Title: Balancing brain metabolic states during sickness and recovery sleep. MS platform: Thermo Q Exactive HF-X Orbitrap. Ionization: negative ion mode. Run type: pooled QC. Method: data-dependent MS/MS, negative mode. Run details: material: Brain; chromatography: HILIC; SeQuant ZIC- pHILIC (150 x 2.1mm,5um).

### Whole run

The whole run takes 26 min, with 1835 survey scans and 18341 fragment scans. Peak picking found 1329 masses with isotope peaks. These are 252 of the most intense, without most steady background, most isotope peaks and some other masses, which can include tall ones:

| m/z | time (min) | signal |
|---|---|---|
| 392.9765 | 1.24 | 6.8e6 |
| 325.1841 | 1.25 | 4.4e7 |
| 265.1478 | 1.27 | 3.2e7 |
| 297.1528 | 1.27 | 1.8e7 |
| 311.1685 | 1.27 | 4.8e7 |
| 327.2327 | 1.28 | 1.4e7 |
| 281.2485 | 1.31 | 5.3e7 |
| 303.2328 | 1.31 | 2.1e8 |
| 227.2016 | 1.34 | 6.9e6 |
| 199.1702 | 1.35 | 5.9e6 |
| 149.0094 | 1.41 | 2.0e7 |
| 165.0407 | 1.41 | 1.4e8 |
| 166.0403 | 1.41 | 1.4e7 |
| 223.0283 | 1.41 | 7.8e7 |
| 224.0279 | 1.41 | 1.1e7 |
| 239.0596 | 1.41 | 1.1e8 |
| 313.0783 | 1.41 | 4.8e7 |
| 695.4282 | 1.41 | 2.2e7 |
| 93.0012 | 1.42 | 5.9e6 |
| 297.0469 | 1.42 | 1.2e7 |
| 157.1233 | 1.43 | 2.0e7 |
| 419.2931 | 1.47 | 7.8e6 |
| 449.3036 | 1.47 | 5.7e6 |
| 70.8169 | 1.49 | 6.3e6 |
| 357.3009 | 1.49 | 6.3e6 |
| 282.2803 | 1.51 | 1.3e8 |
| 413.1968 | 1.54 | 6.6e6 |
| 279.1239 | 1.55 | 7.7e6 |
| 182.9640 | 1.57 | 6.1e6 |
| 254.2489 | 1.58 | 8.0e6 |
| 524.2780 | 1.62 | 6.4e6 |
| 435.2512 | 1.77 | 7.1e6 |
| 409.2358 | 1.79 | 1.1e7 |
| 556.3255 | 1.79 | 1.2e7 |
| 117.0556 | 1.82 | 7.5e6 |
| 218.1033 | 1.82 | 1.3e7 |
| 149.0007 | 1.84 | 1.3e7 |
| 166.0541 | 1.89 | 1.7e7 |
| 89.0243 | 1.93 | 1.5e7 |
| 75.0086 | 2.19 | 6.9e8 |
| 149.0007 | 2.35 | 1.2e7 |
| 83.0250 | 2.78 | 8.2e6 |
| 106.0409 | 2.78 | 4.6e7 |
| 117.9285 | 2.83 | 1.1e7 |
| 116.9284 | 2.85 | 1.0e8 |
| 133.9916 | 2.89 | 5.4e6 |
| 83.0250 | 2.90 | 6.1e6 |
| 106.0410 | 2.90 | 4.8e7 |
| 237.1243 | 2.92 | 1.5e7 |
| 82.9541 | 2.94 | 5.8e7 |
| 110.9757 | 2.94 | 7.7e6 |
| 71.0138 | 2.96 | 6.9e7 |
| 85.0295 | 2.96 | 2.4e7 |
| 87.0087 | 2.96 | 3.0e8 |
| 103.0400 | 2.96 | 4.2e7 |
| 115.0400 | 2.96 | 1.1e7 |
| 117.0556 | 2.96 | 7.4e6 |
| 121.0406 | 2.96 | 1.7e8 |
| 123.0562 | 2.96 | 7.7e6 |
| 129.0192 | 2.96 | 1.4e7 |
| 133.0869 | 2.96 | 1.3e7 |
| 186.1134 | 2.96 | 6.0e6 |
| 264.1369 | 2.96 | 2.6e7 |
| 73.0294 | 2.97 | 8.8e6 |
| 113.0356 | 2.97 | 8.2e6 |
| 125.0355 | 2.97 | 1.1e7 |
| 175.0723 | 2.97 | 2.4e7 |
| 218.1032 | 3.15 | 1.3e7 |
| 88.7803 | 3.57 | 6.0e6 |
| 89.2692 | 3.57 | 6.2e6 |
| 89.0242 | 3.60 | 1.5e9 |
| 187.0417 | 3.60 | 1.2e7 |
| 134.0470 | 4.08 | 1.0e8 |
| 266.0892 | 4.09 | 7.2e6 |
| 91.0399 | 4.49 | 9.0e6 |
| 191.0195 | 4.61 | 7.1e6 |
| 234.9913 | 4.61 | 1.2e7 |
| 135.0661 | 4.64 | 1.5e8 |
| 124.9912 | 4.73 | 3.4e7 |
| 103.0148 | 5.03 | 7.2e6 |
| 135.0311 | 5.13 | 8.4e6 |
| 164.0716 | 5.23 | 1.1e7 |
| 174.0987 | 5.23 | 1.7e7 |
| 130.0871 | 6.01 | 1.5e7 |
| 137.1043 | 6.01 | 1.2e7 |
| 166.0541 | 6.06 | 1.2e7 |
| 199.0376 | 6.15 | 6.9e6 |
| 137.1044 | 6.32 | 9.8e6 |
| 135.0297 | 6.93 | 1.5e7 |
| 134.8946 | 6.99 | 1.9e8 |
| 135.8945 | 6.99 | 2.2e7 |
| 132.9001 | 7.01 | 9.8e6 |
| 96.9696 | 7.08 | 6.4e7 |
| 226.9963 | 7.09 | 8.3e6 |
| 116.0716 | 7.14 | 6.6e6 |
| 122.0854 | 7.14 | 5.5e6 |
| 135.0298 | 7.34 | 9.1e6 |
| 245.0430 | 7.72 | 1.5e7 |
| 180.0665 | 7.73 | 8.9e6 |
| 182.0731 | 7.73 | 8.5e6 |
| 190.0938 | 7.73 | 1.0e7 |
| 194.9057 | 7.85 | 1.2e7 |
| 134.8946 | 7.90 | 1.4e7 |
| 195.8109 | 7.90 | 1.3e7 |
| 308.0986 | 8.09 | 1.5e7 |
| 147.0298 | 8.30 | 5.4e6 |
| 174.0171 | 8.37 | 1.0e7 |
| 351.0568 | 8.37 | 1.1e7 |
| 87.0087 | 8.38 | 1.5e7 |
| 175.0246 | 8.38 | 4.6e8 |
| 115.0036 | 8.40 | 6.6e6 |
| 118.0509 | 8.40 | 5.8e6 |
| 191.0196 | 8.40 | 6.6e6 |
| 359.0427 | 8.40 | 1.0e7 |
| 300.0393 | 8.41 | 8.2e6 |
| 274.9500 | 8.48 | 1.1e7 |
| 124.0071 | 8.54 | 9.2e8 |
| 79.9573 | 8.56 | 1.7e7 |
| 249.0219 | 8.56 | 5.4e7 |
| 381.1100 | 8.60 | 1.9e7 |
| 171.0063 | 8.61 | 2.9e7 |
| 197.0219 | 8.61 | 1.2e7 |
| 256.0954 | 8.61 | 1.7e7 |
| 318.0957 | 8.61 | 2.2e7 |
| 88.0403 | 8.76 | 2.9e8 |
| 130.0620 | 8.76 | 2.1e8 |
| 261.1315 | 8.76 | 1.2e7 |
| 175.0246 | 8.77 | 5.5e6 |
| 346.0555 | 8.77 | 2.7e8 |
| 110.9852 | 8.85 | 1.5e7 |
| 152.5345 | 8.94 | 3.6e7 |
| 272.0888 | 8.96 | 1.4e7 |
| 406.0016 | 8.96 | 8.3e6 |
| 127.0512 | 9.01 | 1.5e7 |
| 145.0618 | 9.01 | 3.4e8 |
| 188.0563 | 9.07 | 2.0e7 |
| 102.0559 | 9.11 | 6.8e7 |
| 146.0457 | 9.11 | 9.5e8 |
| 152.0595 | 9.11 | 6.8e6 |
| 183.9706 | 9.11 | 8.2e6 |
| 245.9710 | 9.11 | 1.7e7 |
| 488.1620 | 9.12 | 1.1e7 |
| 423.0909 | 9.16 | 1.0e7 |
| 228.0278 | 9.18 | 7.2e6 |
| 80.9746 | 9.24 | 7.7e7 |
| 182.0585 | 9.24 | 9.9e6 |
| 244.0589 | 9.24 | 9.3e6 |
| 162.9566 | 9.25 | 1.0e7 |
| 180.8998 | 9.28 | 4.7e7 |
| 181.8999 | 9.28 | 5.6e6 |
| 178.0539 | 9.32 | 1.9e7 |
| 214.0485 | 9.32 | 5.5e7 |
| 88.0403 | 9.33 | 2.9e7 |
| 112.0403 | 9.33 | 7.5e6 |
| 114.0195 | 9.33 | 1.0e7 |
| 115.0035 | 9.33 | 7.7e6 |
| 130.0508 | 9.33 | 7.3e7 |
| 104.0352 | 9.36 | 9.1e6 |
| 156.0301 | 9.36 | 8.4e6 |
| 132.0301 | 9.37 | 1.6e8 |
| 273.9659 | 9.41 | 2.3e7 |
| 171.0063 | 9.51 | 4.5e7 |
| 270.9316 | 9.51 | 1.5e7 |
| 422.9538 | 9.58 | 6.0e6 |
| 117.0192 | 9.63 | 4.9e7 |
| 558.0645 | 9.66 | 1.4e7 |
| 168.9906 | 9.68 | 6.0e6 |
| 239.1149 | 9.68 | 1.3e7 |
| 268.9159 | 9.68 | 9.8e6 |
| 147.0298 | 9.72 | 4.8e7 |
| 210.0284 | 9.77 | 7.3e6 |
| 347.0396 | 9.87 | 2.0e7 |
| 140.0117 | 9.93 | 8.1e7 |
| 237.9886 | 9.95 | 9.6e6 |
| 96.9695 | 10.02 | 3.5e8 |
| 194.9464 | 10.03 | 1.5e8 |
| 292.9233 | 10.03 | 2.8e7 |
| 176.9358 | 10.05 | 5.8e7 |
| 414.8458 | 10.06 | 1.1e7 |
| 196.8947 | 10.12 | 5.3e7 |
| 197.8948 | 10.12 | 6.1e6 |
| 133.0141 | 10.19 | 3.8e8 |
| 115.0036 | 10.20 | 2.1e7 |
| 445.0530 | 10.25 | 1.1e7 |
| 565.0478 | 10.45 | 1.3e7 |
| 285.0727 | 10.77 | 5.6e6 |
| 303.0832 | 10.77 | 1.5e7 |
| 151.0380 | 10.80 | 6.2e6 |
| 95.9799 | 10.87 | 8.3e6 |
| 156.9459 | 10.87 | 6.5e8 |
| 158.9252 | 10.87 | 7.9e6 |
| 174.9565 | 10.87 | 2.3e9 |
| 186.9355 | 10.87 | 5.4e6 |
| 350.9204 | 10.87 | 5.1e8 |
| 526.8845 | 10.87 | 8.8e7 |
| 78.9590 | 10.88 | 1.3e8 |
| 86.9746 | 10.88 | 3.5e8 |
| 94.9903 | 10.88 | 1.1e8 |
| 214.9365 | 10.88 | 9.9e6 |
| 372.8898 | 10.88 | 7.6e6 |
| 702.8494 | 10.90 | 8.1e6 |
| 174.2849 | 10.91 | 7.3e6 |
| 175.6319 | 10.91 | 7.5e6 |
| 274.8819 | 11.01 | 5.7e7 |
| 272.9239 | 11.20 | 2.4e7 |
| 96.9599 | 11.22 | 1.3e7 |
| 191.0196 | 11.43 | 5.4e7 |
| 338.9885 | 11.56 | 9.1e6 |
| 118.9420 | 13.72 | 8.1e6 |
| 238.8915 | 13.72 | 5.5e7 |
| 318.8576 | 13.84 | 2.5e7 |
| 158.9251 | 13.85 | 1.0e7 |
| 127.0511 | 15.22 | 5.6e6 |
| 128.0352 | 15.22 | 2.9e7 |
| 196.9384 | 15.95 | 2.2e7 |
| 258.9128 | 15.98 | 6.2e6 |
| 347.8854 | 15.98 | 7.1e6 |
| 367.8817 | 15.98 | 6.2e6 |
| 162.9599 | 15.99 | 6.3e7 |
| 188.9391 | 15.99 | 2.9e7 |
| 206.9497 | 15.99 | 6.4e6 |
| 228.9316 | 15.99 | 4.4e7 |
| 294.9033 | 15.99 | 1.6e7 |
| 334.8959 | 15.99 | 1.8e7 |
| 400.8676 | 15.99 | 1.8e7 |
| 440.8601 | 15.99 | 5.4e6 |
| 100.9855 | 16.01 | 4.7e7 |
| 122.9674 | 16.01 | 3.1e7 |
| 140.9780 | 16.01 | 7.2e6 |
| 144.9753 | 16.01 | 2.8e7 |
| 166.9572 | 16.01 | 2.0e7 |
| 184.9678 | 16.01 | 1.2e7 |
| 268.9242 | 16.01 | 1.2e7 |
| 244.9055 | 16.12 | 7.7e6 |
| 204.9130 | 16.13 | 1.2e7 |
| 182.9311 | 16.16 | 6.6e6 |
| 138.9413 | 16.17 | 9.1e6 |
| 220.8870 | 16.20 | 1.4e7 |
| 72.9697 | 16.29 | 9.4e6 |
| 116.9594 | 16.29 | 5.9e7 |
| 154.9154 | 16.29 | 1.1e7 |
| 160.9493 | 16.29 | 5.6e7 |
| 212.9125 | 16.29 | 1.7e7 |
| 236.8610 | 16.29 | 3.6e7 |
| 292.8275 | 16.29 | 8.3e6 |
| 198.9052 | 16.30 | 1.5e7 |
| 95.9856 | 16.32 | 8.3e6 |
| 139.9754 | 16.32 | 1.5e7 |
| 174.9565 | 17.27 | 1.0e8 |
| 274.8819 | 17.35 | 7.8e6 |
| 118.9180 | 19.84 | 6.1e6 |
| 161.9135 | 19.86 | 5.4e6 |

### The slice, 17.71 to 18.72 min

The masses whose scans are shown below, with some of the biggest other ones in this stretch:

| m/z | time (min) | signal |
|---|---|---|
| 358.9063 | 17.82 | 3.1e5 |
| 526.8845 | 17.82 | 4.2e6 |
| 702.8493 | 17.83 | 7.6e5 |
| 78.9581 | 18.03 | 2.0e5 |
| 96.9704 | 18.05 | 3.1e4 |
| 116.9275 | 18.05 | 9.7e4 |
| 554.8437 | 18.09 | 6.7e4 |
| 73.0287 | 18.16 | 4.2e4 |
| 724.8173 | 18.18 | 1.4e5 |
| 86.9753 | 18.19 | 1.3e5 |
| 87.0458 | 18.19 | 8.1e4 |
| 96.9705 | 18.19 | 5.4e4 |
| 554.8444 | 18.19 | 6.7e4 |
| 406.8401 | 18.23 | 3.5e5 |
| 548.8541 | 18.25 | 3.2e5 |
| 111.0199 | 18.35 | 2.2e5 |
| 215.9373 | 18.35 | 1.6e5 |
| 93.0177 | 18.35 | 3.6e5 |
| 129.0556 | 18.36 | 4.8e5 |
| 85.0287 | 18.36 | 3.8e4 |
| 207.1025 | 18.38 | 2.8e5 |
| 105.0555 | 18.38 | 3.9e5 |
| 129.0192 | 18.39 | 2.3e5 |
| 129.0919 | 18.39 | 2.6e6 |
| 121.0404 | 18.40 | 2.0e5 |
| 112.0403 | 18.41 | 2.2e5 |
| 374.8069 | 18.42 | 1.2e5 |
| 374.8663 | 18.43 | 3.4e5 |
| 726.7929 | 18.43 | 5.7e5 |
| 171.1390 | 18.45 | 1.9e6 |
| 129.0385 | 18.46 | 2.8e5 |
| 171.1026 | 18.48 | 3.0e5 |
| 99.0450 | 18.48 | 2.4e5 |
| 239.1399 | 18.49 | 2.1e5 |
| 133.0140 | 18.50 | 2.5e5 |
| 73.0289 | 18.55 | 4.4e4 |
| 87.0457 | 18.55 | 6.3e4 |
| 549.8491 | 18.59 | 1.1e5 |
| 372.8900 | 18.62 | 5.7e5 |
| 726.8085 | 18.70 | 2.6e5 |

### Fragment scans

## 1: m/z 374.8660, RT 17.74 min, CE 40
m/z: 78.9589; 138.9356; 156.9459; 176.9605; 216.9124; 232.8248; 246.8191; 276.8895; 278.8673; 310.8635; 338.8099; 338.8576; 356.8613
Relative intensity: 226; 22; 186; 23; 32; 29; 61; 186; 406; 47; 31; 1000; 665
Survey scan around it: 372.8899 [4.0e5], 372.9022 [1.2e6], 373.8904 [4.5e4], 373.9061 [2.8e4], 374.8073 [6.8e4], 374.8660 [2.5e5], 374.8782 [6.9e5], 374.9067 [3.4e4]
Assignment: Likely inorganic or metal-containing ion. The spectrum may be mixed.

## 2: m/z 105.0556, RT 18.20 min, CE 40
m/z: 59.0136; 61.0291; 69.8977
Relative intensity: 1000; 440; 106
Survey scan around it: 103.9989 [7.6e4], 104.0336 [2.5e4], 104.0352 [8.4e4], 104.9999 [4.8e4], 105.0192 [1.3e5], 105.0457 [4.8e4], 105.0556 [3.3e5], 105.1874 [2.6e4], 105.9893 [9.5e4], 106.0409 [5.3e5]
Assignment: Fragments: 61.0291 C2H5O2-, 59.0136 C2H3O2-. Ion C4H9O3-, likely [M-H]- of C4H10O3; structure open.
Structure candidates for C4H10O3 [M-H]-, most likely first: Diethylene glycol, OCCOCCO (0.41) | 2-hydroperoxybutan-1-ol, CCC(CO)OO (0.15) | 1-Deoxy-threitol, CC(O)C(O)CO (0.11) | none of these (0.33)

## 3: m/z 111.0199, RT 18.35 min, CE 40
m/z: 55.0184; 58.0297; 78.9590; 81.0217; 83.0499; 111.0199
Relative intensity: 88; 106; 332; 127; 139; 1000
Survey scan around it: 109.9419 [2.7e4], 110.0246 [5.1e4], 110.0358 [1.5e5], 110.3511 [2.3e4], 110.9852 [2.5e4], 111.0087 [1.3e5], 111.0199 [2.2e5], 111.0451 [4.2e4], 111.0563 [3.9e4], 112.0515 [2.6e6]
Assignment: Ion C4H3N2O2-, likely [M-H]- of C4H4N2O2; structure open. The spectrum may be mixed.

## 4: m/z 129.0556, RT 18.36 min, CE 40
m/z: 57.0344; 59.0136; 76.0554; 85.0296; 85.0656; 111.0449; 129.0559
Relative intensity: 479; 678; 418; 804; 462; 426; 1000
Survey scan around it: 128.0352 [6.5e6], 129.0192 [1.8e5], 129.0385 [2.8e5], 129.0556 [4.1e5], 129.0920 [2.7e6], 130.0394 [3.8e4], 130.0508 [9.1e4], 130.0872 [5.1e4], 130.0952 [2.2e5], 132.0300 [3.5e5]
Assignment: Ion formula C6H9O3-; adduct and structure open.

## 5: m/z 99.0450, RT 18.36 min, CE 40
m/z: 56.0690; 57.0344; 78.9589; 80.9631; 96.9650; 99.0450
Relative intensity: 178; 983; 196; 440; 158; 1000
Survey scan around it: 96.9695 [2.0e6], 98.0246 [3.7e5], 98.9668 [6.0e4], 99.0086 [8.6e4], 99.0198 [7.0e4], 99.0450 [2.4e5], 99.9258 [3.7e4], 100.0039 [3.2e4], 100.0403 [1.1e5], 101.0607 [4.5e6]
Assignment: Neutral losses: C2H2O to 57.0344. Ion C5H7O2-, likely [M-H]- of C5H8O2; structure open. A better scan would help confirm this.
Structure candidates for C5H8O2 [M-H]-, most likely first: penta-1,4-diene-2,4-diol, C=C(O)CC(=C)O (0.39) | Cyclobutanecarboxylic acid, O=C(O)C1CCC1 (0.13) | Allyl acetate, C=CCOC(C)=O (0.03) | none of these (0.45)

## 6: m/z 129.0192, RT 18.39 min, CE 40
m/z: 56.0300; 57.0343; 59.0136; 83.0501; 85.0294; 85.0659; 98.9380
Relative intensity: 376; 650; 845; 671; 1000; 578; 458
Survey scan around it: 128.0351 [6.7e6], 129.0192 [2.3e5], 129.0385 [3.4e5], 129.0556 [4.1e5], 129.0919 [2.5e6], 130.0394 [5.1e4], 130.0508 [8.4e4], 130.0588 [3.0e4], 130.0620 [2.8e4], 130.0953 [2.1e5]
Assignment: Ion formula C5H5O4-; adduct and structure open.

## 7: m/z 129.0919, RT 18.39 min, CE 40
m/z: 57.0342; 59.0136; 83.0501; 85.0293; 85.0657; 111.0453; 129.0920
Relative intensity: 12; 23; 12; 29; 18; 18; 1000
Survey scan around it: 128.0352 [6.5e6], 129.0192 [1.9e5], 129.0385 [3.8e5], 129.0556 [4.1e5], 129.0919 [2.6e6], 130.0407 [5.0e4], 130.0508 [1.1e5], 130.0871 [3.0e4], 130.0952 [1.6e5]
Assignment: Ion C7H13O2-, likely [M-H]- of C7H14O2; structure open. Likely class: Fatty Acyls.

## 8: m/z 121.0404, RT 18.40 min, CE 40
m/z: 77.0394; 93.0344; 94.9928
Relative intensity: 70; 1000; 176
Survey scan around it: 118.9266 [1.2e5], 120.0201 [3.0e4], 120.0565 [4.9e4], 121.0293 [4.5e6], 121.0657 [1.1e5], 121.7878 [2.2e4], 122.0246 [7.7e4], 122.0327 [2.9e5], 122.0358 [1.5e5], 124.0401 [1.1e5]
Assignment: Ion formula probably C6H5N2O-. The spectrum may be mixed.

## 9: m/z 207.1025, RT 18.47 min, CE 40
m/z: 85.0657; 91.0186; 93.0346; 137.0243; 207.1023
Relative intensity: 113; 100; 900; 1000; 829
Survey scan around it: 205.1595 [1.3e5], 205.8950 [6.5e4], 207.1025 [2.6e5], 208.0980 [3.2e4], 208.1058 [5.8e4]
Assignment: Ion C12H15O3-, likely [M-H]- of C12H16O3; structure open. Likely class: Benzene and substituted derivatives.
Structure candidates for C12H16O3 [M-H]-, most likely first: Isoamyl salicylate, CC(C)CCOC(=O)c1ccccc1O (0.36) | Amyl salicylate, CCCCCOC(=O)c1ccccc1O (0.21) | 2-methylbutyl 2-hydroxybenzoate, CCC(C)COC(=O)c1ccccc1O (0.04) | none of these (0.39)

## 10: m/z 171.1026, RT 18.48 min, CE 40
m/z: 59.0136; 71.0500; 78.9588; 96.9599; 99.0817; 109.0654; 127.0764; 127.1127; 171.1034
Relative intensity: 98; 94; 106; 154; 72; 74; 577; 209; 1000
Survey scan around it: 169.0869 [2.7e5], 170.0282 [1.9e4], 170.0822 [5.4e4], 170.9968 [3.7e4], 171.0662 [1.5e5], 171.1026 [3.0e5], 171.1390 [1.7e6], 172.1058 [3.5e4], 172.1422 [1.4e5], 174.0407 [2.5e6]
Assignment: Fragments: 127.1127 C8H15O-, 127.0764 C7H11O2-, 59.0136 C2H3O2-. Ion formula C9H15O3-; adduct and structure open.

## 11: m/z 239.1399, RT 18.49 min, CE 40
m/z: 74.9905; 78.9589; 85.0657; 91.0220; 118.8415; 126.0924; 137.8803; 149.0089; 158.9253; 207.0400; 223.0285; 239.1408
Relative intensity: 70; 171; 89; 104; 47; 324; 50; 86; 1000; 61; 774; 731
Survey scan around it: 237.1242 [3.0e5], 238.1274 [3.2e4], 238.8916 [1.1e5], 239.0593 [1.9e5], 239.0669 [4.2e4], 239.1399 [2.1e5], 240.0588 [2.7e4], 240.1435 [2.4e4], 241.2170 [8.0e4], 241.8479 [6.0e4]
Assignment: Low-mass fragments fit 126.0924 C7H12NO-, 85.0657 C5H9O-. No formula scored well. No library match. The spectrum may be mixed.

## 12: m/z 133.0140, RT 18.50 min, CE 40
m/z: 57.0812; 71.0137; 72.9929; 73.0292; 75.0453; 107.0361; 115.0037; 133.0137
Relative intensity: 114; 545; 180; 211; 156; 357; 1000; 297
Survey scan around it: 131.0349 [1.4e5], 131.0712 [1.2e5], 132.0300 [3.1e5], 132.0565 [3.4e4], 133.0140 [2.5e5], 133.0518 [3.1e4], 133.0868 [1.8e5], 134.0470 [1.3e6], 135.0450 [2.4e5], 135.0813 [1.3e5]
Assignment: Ion formula C4H5O5-; adduct and structure open.

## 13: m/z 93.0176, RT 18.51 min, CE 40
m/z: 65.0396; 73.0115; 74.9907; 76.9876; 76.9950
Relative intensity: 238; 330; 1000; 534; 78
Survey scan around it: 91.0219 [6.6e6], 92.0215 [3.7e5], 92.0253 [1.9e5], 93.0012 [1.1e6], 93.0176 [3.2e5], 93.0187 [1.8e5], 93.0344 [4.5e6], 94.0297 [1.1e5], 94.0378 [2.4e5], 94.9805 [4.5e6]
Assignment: Neutral losses: HF to 73.0115. No formula scored well. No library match. The spectrum may be mixed.

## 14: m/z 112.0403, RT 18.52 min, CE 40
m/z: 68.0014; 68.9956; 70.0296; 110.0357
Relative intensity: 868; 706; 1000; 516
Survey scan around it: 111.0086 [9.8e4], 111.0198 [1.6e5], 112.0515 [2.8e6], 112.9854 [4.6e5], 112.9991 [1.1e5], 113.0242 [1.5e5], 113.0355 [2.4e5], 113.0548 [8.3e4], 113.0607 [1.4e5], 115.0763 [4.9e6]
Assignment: Neutral losses: C2H2O to 70.0296. Ion C5H6NO2-, likely [M-H]- of C5H7NO2; structure open. The spectrum may be mixed.

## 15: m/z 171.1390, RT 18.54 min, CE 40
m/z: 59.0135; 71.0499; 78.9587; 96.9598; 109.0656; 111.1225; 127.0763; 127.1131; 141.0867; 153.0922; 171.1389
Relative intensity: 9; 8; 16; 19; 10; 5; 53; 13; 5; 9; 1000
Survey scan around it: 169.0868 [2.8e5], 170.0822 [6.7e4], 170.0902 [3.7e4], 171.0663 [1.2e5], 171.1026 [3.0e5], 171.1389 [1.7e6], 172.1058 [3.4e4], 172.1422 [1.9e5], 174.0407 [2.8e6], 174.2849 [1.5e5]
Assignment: Ion C10H19O2-, likely [M-H]- of C10H20O2; structure open.

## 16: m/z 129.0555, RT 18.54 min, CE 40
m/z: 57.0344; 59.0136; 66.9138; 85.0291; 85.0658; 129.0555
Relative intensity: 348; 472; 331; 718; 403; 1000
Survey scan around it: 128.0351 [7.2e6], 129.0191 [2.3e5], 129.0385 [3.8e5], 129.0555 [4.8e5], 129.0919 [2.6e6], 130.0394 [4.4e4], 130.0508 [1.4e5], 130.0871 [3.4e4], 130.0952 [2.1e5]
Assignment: Assigned ions: 85.0658 C5H9O-, 85.0291 C4H5O2-, 59.0136 C2H3O2-, 57.0344 C3H5O-. Ion formula C6H9O3-; adduct and structure open.

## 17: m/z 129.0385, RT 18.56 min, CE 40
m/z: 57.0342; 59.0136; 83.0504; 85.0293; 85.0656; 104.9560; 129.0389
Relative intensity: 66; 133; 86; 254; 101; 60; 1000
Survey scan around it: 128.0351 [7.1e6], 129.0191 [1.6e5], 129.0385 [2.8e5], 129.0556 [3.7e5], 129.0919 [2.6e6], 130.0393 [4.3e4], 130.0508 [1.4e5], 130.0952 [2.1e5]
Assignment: Low-mass fragments fit 83.0504 C5H7O-, 57.0342 C3H5O-. No formula scored well. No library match. The spectrum may be mixed.

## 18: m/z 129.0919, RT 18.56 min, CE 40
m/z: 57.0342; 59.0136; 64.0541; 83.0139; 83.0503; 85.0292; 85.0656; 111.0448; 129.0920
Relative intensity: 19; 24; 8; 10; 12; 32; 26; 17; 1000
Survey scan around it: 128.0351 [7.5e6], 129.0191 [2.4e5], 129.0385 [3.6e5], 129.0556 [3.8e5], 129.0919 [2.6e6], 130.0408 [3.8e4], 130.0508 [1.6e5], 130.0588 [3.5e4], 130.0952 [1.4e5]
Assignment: Assigned product ions: 85.0656 C5H9O-, 85.0292 C4H5O2-, 59.0136 C2H3O2-. Ion C7H13O2-, likely [M-H]- of C7H14O2; structure open. Likely class: Fatty Acyls.

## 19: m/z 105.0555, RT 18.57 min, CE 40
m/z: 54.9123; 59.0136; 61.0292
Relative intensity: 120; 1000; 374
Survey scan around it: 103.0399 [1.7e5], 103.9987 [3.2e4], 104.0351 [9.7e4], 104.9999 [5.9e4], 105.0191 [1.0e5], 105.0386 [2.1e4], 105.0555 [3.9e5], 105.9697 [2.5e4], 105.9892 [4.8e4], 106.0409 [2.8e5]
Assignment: Assigned ions: 61.0292 C2H5O2-, 59.0136 C2H3O2-. Ion C4H9O3-, likely [M-H]- of C4H10O3; structure open.
Structure candidates for C4H10O3 [M-H]-, most likely first: Diethylene glycol, OCCOCCO (0.41) | 2-hydroperoxybutan-1-ol, CCC(CO)OO (0.12) | 1-Deoxy-threitol, CC(O)C(O)CO (0.09) | none of these (0.38)

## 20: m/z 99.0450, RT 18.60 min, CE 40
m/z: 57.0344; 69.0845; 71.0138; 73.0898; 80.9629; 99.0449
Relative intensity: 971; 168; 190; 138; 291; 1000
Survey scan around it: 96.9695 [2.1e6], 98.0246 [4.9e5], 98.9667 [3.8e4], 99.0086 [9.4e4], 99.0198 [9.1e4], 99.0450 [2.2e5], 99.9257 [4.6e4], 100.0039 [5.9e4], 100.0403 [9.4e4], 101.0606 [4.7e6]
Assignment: Assigned product ions: 71.0138 C3H3O2-, 57.0344 C3H5O-. Ion C5H7O2-, likely [M-H]- of C5H8O2; structure open.
Structure candidates for C5H8O2 [M-H]-, most likely first: Acetylacetone, CC(=O)CC(C)=O (0.32) | Gamma-Valerolactone, CC1CCC(=O)O1 (0.03) | none of these (0.65)

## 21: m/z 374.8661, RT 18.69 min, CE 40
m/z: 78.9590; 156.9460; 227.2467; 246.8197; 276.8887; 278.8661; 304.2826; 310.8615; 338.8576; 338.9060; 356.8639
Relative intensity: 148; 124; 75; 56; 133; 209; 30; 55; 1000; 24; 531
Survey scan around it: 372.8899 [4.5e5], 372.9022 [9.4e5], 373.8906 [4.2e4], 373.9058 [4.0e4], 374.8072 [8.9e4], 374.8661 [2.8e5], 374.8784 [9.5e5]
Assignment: Likely inorganic or metal-containing ion. The spectrum may be mixed.

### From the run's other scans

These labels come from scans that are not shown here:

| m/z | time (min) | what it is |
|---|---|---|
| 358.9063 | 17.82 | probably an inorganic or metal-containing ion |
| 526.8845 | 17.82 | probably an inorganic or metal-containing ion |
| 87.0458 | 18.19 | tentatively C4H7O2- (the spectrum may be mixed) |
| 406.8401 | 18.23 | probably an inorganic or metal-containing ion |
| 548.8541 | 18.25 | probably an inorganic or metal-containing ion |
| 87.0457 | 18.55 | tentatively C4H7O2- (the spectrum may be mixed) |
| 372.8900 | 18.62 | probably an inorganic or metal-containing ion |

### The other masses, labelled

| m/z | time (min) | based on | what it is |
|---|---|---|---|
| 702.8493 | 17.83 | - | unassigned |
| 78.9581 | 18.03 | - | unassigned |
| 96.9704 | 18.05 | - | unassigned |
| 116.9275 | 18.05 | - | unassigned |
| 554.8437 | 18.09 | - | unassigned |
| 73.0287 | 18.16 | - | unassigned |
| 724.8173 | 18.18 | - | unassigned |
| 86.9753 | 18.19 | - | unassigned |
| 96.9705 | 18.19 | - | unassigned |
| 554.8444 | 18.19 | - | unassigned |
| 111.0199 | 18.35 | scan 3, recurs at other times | probably C4H4N2O2 [M-H]- (the spectrum may be mixed) (perhaps background, or a peak's tail) |
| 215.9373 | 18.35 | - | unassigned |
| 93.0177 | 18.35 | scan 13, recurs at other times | unassigned (perhaps background, or a peak's tail) |
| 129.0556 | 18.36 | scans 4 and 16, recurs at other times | C6H9O3- (perhaps background, or a peak's tail) |
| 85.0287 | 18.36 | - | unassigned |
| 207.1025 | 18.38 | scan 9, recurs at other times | probably C12H16O3 [M-H]- (perhaps background, or a peak's tail) |
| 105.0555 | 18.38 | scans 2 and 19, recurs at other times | probably C4H10O3 [M-H]- (perhaps background, or a peak's tail) |
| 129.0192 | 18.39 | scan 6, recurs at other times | C5H5O4- (perhaps background, or a peak's tail) |
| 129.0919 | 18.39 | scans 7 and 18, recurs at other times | probably C7H14O2 [M-H]- (perhaps background, or a peak's tail) |
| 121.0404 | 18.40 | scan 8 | tentatively C6H5N2O- (the spectrum may be mixed) |
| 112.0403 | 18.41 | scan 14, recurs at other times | probably C5H7NO2 [M-H]- (the spectrum may be mixed) (perhaps background, or a peak's tail) |
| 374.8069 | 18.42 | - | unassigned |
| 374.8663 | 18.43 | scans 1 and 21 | probably an inorganic or metal-containing ion |
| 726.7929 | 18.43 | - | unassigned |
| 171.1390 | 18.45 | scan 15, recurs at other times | probably C10H20O2 [M-H]- (perhaps background, or a peak's tail) |
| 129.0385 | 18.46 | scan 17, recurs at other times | unassigned (perhaps background, or a peak's tail) |
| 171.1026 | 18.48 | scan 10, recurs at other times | C9H15O3- (perhaps background, or a peak's tail) |
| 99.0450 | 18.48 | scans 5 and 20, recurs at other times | probably C5H8O2 [M-H]- (perhaps background, or a peak's tail) |
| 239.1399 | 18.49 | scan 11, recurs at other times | unassigned (perhaps background, or a peak's tail) |
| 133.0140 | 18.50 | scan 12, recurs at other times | C4H5O5- (perhaps background, or a peak's tail) |
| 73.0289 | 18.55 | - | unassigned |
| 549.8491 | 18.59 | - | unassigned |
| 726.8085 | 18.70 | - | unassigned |